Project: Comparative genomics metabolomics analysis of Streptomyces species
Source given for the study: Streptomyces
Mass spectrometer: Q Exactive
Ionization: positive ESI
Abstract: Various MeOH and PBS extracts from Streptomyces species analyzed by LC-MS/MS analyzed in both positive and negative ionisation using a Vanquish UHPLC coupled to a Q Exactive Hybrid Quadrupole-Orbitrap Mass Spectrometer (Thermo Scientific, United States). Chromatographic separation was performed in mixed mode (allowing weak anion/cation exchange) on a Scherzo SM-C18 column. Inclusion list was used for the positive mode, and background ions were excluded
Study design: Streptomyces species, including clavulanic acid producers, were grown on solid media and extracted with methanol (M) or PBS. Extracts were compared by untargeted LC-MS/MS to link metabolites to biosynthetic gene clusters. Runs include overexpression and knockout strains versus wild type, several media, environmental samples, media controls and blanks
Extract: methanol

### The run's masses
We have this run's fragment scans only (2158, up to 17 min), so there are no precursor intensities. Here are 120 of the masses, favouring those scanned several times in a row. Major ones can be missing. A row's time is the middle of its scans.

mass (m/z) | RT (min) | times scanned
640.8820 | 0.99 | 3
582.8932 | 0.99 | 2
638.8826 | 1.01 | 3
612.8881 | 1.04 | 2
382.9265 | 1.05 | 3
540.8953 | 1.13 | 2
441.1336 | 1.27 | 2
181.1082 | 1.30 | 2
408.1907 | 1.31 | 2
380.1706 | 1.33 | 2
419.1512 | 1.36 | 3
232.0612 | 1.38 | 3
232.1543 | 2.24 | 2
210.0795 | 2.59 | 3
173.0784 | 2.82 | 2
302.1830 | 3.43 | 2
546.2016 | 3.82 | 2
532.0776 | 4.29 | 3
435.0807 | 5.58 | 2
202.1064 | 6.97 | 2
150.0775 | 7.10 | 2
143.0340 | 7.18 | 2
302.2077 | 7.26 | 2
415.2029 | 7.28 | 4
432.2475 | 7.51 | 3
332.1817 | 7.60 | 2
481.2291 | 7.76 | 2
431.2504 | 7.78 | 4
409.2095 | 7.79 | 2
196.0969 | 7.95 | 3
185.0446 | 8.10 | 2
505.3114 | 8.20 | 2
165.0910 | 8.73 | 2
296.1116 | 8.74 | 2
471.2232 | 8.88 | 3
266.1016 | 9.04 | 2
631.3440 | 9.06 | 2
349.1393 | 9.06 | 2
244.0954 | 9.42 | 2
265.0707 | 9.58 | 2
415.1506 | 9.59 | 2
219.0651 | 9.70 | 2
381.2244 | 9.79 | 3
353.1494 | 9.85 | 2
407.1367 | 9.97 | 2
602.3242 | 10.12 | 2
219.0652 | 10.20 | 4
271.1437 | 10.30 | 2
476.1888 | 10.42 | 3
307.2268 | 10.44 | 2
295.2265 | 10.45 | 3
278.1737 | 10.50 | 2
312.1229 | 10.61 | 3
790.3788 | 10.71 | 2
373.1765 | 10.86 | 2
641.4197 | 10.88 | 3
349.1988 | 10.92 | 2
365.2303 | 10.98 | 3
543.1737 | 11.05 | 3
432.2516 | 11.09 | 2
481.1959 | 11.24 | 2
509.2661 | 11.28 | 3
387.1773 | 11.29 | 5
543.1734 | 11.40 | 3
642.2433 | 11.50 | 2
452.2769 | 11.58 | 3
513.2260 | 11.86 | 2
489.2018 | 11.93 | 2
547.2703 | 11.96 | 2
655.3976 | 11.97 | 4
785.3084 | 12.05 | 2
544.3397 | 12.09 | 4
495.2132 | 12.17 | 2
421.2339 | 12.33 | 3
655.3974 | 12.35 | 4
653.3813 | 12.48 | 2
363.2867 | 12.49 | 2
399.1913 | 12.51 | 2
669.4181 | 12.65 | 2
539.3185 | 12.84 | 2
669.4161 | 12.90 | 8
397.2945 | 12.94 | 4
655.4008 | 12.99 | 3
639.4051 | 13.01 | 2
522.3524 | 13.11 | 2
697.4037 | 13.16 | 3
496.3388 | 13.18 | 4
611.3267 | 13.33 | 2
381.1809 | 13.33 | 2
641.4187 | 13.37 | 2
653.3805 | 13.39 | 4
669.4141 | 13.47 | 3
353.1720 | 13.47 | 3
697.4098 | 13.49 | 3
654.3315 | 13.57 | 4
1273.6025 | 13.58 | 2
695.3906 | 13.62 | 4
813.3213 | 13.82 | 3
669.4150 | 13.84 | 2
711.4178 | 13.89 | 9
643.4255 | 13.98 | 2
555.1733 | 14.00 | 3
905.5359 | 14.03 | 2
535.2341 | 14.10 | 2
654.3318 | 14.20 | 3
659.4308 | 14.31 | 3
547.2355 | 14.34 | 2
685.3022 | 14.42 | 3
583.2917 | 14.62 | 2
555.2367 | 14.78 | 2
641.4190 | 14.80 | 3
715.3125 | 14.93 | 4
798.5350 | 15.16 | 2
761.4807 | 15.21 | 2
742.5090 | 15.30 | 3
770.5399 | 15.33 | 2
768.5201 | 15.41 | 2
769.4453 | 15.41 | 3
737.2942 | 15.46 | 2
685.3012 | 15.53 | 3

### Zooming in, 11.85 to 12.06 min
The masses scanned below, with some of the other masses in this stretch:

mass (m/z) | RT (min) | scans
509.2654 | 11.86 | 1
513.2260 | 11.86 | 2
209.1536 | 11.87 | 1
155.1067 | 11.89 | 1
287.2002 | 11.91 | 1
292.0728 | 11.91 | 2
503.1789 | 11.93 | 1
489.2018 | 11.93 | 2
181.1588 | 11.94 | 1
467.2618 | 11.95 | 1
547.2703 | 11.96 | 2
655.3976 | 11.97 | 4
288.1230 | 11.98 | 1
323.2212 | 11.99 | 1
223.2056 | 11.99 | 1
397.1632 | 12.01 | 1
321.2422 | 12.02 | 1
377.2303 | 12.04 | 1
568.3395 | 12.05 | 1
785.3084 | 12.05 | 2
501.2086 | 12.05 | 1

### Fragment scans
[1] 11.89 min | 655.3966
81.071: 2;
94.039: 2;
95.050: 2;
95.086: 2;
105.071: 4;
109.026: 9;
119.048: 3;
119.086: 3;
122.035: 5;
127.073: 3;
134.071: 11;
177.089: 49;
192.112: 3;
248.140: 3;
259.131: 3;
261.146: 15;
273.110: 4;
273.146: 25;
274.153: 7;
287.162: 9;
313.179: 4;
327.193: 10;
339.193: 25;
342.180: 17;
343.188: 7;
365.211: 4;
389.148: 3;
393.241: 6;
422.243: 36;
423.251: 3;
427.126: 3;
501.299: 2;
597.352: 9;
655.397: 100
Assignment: The ion is C40H56NaO6+. Class: Prenol lipids.
Assigned peaks: 81.071 C6H9+; 95.050 C6H7O+; 95.086 C7H11+; 105.071 C8H9+; 109.026 C4H6NaO2+; 119.048 C6H8NaO+; 119.086 C9H11+; 127.073 C5H12NaO2+; 177.089 C9H14NaO2+; 259.131 C14H20NaO3+; 261.146 C14H22NaO3+; 273.110 C14H18NaO4+; 273.146 C15H22NaO3+; 287.162 C16H24NaO3+; 313.179 C18H26NaO3+; 327.193 C19H28NaO3+; 342.180 C19H27NaO4+•; 343.188 C19H28NaO4+; 365.211 C22H30NaO3+; 393.241 C24H34NaO3+; 422.243 C25H35NaO4+•; 423.251 C25H36NaO4+; 501.299 C31H42NaO4+ (C9H14O2 lost); 655.397 precursor

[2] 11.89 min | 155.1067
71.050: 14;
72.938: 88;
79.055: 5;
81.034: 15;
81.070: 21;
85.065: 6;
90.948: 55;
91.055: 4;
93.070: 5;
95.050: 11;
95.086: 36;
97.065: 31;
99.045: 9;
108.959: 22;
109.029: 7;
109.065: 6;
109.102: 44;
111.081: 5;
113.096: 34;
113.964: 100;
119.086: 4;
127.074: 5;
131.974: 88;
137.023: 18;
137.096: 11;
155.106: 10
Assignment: Ion C9H15O2+, likely [M+H]+ of C9H14O2; structure open. Some main peaks are unassigned, so the spectrum may be mixed.

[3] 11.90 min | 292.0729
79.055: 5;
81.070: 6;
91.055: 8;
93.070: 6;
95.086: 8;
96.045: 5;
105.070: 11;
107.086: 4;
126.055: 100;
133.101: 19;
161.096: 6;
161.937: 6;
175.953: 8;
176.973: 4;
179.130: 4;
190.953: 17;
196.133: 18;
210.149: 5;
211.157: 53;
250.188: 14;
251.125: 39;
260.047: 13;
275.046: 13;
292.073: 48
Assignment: Mass differences fit NH3 to 275.046, CH4O to 260.047. Low-mass fragments fit 161.096 C11H13O+, 133.101 C10H13+, 126.055 C6H8NO2+, 105.070 C8H9+, 95.086 C7H11+, 93.070 C7H9+, 91.055 C7H7+, 81.070 C6H9+, 79.055 C6H7+.

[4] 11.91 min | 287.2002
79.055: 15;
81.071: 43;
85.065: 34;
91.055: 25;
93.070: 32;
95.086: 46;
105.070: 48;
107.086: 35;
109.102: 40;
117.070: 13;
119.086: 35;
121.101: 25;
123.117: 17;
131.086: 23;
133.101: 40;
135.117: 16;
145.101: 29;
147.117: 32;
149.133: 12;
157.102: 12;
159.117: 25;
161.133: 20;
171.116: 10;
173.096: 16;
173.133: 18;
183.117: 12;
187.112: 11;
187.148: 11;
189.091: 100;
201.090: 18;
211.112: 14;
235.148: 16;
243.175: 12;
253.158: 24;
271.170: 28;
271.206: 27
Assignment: The ion is C19H27O2+.
Assigned peaks: 79.055 C6H7+; 81.071 C6H9+; 85.065 C5H9O+; 91.055 C7H7+ (C12H20O2 lost); 93.070 C7H9+ (C12H18O2 lost); 95.086 C7H11+ (C12H16O2 lost); 105.070 C8H9+ (C11H18O2 lost); 107.086 C8H11+ (C11H16O2 lost); 109.102 C8H13+ (C11H14O2 lost); 117.070 C9H9+ (C10H18O2 lost); 119.086 C9H11+ (C10H16O2 lost); 121.101 C9H13+ (C10H14O2 lost); 123.117 C9H15+ (C10H12O2 lost); 131.086 C10H11+ (C9H16O2 lost); 133.101 C10H13+ (C9H14O2 lost); 135.117 C10H15+ (C9H12O2 lost); 145.101 C11H13+ (C8H14O2 lost); 147.117 C11H15+ (C8H12O2 lost); 149.133 C11H17+ (C8H10O2 lost); 157.102 C12H13+ (C7H14O2 lost); 159.117 C12H15+ (C7H12O2 lost); 161.133 C12H17+ (C7H10O2 lost); 171.116 C13H15+ (C6H12O2 lost); 173.096 C12H13O+ (C7H14O lost); 173.133 C13H17+ (C6H10O2 lost); 183.117 C14H15+ (C5H12O2 lost); 187.112 C13H15O+ (C6H12O lost); 187.148 C14H19+ (C5H8O2 lost); 189.091 C12H13O2+ (C7H14 lost); 235.148 C18H19+; 243.175 C17H23O+ (C2H4O lost); 271.170 C18H23O2+ (CH4 lost)

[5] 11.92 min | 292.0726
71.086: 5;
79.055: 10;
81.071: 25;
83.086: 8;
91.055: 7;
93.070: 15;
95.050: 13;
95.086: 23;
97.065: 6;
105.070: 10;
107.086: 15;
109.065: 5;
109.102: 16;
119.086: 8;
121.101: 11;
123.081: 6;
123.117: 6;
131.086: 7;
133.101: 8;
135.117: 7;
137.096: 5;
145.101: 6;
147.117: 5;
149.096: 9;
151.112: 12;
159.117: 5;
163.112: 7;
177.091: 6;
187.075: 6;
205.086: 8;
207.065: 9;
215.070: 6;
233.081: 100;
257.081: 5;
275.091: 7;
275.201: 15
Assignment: Low-mass fragments fit 149.096 C10H13O+, 145.101 C11H13+, 137.096 C9H13O+, 133.101 C10H13+, 131.086 C10H11+, 123.081 C8H11O+, 121.101 C9H13+, 119.086 C9H11+, 107.086 C8H11+, 105.070 C8H9+, 97.065 C6H9O+, 95.086 C7H11+, 95.050 C6H7O+, 93.070 C7H9+, 91.055 C7H7+, 83.086 C6H11+, 81.071 C6H9+, 79.055 C6H7+. Tentative formulas, best first: C14H15NO4P+ 0.29.

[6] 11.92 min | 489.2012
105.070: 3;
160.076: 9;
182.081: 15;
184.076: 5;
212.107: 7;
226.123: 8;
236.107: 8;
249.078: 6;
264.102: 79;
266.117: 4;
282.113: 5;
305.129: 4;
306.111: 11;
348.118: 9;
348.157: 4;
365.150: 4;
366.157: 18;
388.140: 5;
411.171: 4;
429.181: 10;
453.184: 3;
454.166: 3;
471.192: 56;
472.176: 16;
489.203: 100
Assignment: The ion is C28H29N2O6+.
Assigned peaks: 105.070 C8H9+; 160.076 C10H10NO+; 182.081 C9H12NO3+; 184.076 C12H10NO+; 212.107 C14H14NO+; 226.123 C15H16NO+; 236.107 C16H14NO+; 264.102 C17H14NO2+; 282.113 C17H16NO3+; 305.129 C19H17N2O2+ (C9H12O4 lost); 306.111 C16H18O6+•; 365.150 C21H21N2O4+ (C7H8O2 lost); 411.171 C26H23N2O3+ (C2H6O3 lost); 429.181 C26H25N2O4+ (C2H4O2 lost); 454.166 C28H24NO5+ (H2O + NH3 lost); 471.192 C28H27N2O5+ (H2O lost); 472.176 C28H26NO6+ (NH3 lost); 489.203 precursor

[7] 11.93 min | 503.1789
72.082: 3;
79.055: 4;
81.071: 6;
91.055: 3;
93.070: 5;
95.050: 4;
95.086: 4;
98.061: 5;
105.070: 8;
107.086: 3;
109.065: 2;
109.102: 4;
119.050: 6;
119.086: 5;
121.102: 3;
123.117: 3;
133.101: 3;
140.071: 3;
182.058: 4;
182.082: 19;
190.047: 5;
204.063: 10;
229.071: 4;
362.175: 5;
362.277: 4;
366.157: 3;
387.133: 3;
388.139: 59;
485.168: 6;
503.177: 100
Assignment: Low-mass fragments fit 140.071 C7H10NO2+, 133.101 C10H13+, 123.117 C9H15+, 121.102 C9H13+, 119.086 C9H11+, 109.102 C8H13+, 105.070 C8H9+, 98.061 C5H8NO+, 95.086 C7H11+, 95.050 C6H7O+, 93.070 C7H9+, 91.055 C7H7+, 81.071 C6H9+, 79.055 C6H7+. Tentative formulas, best first: C26H28N2NaO7+ 0.19.

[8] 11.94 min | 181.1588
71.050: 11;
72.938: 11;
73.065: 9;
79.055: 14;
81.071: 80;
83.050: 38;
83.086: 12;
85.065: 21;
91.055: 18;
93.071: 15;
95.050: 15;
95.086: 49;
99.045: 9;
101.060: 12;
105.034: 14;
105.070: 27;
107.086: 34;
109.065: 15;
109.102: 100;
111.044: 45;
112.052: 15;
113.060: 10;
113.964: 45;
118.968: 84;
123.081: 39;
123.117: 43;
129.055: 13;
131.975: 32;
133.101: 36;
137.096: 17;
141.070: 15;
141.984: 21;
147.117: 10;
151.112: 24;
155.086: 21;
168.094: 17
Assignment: Ion C12H21O+, likely [M+H]+ of C12H20O; structure open.
Assigned peaks: 71.050 C4H7O+ (C8H14 lost); 73.065 C4H9O+ (C8H12 lost); 79.055 C6H7+ (C6H14O lost); 81.071 C6H9+ (C6H12O lost); 83.050 C5H7O+ (C7H14 lost); 83.086 C6H11+ (C6H10O lost); 85.065 C5H9O+ (C7H12 lost); 91.055 C7H7+; 93.071 C7H9+ (C5H12O lost); 95.050 C6H7O+ (C6H14 lost); 95.086 C7H11+ (C5H10O lost); 107.086 C8H11+ (C4H10O lost); 109.065 C7H9O+ (C5H12 lost); 109.102 C8H13+ (C4H8O lost); 123.081 C8H11O+ (C4H10 lost); 123.117 C9H15+ (C3H6O lost); 133.101 C10H13+; 137.096 C9H13O+ (C3H8 lost); 147.117 C11H15+; 151.112 C10H15O+ (C2H6 lost)

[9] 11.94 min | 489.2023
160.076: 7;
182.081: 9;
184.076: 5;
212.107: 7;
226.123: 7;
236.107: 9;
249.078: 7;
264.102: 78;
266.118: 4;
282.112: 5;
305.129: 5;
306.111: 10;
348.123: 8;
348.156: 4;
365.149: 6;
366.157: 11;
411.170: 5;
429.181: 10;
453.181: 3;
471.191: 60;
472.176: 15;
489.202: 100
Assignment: The ion is C28H29N2O6+.
Assigned peaks: 160.076 C10H10NO+; 182.081 C9H12NO3+; 184.076 C12H10NO+; 212.107 C14H14NO+; 226.123 C15H16NO+; 236.107 C16H14NO+; 264.102 C17H14NO2+; 266.118 C17H16NO2+; 305.129 C19H17N2O2+ (C9H12O4 lost); 306.111 C16H18O6+•; 429.181 C26H25N2O4+ (C2H4O2 lost); 471.191 C28H27N2O5+ (H2O lost); 472.176 C28H26NO6+ (NH3 lost); 489.202 precursor

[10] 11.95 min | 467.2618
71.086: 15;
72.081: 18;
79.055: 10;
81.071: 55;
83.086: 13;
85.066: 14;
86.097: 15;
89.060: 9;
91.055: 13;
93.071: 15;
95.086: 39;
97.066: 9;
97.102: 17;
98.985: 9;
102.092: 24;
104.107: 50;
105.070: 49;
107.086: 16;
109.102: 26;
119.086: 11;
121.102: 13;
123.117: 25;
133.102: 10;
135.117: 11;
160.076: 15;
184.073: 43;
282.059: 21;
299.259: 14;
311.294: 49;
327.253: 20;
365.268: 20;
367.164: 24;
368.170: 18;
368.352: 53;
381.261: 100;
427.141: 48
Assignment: Low-mass fragments fit 135.117 C10H15+, 133.102 C10H13+, 123.117 C9H15+, 121.102 C9H13+, 119.086 C9H11+, 109.102 C8H13+, 107.086 C8H11+, 105.070 C8H9+, 104.107 C5H14NO+, 102.092 C5H12NO+, 97.102 C7H13+, 97.066 C6H9O+, 95.086 C7H11+, 93.071 C7H9+, 91.055 C7H7+, 83.086 C6H11+, 81.071 C6H9+, 79.055 C6H7+, 72.081 C4H10N+. Commonly read as 104.107 (choline), though other structures fit.

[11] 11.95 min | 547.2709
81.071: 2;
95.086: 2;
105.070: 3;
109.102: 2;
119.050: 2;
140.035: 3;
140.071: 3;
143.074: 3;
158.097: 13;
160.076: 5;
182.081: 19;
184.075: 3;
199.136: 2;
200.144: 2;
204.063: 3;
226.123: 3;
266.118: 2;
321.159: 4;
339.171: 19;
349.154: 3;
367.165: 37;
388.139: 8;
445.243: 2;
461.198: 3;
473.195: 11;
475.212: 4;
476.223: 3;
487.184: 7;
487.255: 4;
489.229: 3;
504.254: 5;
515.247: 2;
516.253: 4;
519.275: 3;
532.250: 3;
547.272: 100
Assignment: Low-mass fragments fit 158.097 C11H12N+, 140.071 C7H10NO2+, 140.035 C6H6NO3+, 109.102 C8H13+, 105.070 C8H9+, 95.086 C7H11+.

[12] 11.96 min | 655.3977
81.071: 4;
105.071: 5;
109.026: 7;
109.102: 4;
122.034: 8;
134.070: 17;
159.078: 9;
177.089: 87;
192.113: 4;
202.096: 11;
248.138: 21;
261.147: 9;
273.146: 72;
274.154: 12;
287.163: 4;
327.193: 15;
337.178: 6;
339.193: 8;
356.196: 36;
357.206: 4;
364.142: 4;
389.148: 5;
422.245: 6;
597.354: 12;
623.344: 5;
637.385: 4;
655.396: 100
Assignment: Ion C40H56NaO6+, likely [M+Na]+ of C40H56O6; structure open. Class: Prenol lipids.
Assigned peaks: 81.071 C6H9+; 105.071 C8H9+; 109.026 C4H6NaO2+; 109.102 C8H13+; 159.078 C9H12NaO+; 177.089 C9H14NaO2+; 202.096 C11H15NaO2+•; 261.147 C14H22NaO3+; 273.146 C15H22NaO3+; 274.154 C15H23NaO3+•; 287.163 C16H24NaO3+; 327.193 C19H28NaO3+; 337.178 C20H26NaO3+; 356.196 C20H29NaO4+•; 357.206 C22H29O4+; 655.396 precursor

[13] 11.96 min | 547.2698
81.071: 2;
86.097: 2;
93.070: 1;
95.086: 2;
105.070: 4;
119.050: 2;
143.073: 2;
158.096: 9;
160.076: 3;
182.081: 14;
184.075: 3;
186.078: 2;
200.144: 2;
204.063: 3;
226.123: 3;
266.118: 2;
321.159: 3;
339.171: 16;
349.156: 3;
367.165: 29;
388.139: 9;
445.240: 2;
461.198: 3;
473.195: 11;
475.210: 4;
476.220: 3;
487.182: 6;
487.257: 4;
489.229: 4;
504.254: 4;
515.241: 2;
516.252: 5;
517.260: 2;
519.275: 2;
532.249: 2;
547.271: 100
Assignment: Low-mass fragments fit 160.076 C10H10NO+, 158.096 C11H12N+, 105.070 C8H9+, 86.097 C5H12N+.

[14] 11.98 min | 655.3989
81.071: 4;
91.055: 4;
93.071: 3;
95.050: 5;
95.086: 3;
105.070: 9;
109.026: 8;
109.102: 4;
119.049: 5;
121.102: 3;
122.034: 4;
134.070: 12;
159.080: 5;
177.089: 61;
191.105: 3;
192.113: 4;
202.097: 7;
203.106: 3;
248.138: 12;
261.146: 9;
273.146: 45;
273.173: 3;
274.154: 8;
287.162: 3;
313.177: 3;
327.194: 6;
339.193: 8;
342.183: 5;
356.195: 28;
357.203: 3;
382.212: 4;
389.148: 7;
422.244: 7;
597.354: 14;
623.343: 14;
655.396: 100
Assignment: Ion C40H56NaO6+, likely [M+Na]+ of C40H56O6; structure open. Class: Prenol lipids.
Assigned peaks: 81.071 C6H9+; 91.055 C7H7+; 93.071 C7H9+; 95.050 C6H7O+; 95.086 C7H11+; 105.070 C8H9+; 109.026 C4H6NaO2+; 109.102 C8H13+; 119.049 C8H7O+; 121.102 C9H13+; 177.089 C9H14NaO2+; 191.105 C10H16NaO2+; 202.097 C11H15NaO2+•; 203.106 C11H16NaO2+; 261.146 C14H22NaO3+; 273.146 C15H22NaO3+; 287.162 C16H24NaO3+; 327.194 C19H28NaO3+; 422.244 C25H35NaO4+•; 655.396 precursor

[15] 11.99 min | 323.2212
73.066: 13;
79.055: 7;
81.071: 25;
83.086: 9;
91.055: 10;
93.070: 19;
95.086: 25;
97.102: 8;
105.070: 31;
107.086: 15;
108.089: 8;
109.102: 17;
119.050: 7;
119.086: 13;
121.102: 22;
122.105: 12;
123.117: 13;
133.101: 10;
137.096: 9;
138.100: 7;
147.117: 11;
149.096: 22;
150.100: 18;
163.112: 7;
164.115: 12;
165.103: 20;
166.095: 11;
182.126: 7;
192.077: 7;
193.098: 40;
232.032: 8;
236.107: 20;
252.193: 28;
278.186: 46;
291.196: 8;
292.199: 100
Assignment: Low-mass fragments fit 149.096 C10H13O+, 147.117 C11H15+, 137.096 C9H13O+, 133.101 C10H13+, 123.117 C9H15+, 121.102 C9H13+, 119.086 C9H11+, 109.102 C8H13+, 107.086 C8H11+, 105.070 C8H9+, 97.102 C7H13+, 95.086 C7H11+, 93.070 C7H9+, 91.055 C7H7+, 83.086 C6H11+, 81.071 C6H9+, 79.055 C6H7+.

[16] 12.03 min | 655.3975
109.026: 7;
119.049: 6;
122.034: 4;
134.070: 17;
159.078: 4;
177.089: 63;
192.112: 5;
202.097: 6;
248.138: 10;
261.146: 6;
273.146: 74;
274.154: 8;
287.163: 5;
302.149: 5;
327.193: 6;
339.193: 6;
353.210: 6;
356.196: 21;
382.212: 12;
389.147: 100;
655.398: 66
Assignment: Ion C40H56NaO6+, likely [M+Na]+ of C40H56O6; structure open. Class: Prenol lipids.
Assigned peaks: 109.026 C4H6NaO2+; 119.049 C8H7O+; 159.078 C9H12NaO+; 177.089 C9H14NaO2+; 273.146 C15H22NaO3+; 287.163 C16H24NaO3+; 327.193 C19H28NaO3+; 339.193 C20H28NaO3+; 353.210 C21H30NaO3+; 382.212 C22H31NaO4+•; 655.398 precursor

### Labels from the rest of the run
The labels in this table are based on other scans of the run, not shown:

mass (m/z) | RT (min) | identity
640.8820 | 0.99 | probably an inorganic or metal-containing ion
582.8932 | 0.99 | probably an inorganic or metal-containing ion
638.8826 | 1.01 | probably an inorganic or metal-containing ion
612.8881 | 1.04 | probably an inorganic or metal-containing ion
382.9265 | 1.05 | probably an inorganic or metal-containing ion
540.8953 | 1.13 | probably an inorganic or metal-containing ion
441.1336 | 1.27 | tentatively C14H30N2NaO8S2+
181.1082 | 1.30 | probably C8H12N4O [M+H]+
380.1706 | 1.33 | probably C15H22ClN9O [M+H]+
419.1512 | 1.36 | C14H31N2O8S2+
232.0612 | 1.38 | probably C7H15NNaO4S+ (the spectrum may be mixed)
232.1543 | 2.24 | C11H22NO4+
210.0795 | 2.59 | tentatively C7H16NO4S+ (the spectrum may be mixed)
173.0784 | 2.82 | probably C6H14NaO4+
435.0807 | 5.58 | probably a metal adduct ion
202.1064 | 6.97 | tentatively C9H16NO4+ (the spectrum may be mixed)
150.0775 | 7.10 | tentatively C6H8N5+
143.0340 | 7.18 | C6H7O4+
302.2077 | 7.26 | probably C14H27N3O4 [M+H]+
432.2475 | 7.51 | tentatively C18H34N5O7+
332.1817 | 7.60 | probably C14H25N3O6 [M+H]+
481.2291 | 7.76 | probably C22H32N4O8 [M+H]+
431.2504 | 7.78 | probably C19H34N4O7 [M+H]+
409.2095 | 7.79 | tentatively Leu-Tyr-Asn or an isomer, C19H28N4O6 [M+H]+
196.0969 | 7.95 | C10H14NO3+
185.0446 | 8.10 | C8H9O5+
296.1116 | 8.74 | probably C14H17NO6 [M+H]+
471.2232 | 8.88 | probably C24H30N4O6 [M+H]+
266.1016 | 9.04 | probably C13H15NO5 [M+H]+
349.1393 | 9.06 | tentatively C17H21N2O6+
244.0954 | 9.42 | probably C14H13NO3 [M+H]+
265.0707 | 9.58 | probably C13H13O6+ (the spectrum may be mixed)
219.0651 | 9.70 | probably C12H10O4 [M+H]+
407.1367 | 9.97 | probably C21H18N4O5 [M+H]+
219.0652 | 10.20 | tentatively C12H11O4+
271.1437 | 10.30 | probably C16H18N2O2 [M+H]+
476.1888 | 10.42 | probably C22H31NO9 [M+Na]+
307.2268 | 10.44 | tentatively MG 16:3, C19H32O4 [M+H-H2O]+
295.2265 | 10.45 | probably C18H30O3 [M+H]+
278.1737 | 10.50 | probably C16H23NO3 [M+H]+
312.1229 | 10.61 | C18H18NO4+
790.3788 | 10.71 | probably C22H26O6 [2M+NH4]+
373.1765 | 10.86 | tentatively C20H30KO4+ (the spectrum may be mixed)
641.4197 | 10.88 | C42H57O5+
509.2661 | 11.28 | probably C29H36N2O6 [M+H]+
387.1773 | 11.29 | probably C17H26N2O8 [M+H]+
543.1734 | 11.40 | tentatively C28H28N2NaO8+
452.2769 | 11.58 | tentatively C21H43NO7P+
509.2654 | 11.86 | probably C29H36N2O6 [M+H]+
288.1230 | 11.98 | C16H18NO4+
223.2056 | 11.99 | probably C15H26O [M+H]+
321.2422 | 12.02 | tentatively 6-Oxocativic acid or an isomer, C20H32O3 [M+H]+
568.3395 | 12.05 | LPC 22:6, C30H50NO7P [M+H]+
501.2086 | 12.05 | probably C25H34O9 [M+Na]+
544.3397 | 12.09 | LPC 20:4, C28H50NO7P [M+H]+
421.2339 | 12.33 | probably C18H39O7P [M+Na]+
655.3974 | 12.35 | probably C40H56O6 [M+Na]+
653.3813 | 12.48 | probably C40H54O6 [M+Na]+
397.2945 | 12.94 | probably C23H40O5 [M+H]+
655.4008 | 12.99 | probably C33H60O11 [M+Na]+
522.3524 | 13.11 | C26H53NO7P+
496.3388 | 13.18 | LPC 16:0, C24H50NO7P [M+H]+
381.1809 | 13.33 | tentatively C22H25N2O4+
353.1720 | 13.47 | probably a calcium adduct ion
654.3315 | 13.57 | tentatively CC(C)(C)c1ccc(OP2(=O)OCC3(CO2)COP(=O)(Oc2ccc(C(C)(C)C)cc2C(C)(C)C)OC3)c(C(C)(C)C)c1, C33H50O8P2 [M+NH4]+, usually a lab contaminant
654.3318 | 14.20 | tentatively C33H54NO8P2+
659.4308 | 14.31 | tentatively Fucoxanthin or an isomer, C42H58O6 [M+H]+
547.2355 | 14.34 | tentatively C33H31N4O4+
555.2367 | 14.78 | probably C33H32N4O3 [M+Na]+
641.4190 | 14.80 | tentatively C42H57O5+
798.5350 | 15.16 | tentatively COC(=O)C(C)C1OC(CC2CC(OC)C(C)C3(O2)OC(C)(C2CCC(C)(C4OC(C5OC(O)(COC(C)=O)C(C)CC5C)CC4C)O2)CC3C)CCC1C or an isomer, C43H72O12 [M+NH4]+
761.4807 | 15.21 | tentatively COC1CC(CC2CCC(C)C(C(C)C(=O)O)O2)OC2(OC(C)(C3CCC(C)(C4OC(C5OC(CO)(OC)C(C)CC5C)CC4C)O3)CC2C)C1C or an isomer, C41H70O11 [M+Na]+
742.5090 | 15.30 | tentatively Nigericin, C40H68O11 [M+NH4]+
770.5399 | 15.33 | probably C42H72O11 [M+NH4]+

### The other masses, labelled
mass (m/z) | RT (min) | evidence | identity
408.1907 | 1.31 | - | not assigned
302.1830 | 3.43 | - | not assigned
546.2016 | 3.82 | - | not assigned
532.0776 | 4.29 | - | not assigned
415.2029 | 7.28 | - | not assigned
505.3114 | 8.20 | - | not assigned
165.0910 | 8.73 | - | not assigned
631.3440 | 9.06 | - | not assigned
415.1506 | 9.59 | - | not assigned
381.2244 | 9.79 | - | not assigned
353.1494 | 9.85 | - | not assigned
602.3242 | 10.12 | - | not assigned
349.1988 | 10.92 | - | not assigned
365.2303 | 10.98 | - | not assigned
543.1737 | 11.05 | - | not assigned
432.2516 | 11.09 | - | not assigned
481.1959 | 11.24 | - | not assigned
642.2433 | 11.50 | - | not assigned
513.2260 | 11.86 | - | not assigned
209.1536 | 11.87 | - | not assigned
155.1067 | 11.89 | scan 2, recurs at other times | probably C9H14O2 [M+H]+ (the spectrum may be mixed) (perhaps background, or a peak's tail)
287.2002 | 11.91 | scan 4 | C19H27O2+
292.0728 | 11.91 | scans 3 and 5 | not assigned
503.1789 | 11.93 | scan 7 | not assigned
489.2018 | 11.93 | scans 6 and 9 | C28H29N2O6+
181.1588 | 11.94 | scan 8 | probably C12H20O [M+H]+
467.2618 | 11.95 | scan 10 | not assigned
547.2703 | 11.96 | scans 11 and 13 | not assigned
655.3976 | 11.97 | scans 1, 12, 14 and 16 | probably C40H56O6 [M+Na]+
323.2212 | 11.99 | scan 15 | not assigned
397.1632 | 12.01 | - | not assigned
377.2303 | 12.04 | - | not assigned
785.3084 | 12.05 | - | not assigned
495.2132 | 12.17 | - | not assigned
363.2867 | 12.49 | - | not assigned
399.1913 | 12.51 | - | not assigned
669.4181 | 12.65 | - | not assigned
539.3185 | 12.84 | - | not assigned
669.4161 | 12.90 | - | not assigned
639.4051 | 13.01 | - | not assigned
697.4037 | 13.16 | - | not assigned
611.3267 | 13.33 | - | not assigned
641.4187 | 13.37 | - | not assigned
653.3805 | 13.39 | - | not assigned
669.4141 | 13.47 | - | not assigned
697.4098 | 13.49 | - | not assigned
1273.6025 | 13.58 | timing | probably [2M+H]+ of the molecule that gives 654.3315 (C33H50O8P2), usually a lab contaminant
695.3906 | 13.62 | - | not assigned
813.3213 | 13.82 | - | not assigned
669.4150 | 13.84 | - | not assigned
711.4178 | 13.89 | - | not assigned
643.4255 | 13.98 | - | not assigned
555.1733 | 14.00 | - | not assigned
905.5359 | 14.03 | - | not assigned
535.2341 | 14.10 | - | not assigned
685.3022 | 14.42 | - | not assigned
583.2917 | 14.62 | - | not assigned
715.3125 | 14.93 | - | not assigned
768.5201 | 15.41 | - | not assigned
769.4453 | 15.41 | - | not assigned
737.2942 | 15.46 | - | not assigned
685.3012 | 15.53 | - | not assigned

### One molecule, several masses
- At 13.57 min, 2 masses probably come from one molecule, tentatively CC(C)(C)c1ccc(OP2(=O)OCC3(CO2)COP(=O)(Oc2ccc(C(C)(C)C)cc2C(C)(C)C)OC3)c(C(C)(C)C)c1 (C33H50O8P2), usually a lab contaminant: 654.3315 [M+NH4]+ and 1273.6025 [2M+H]+.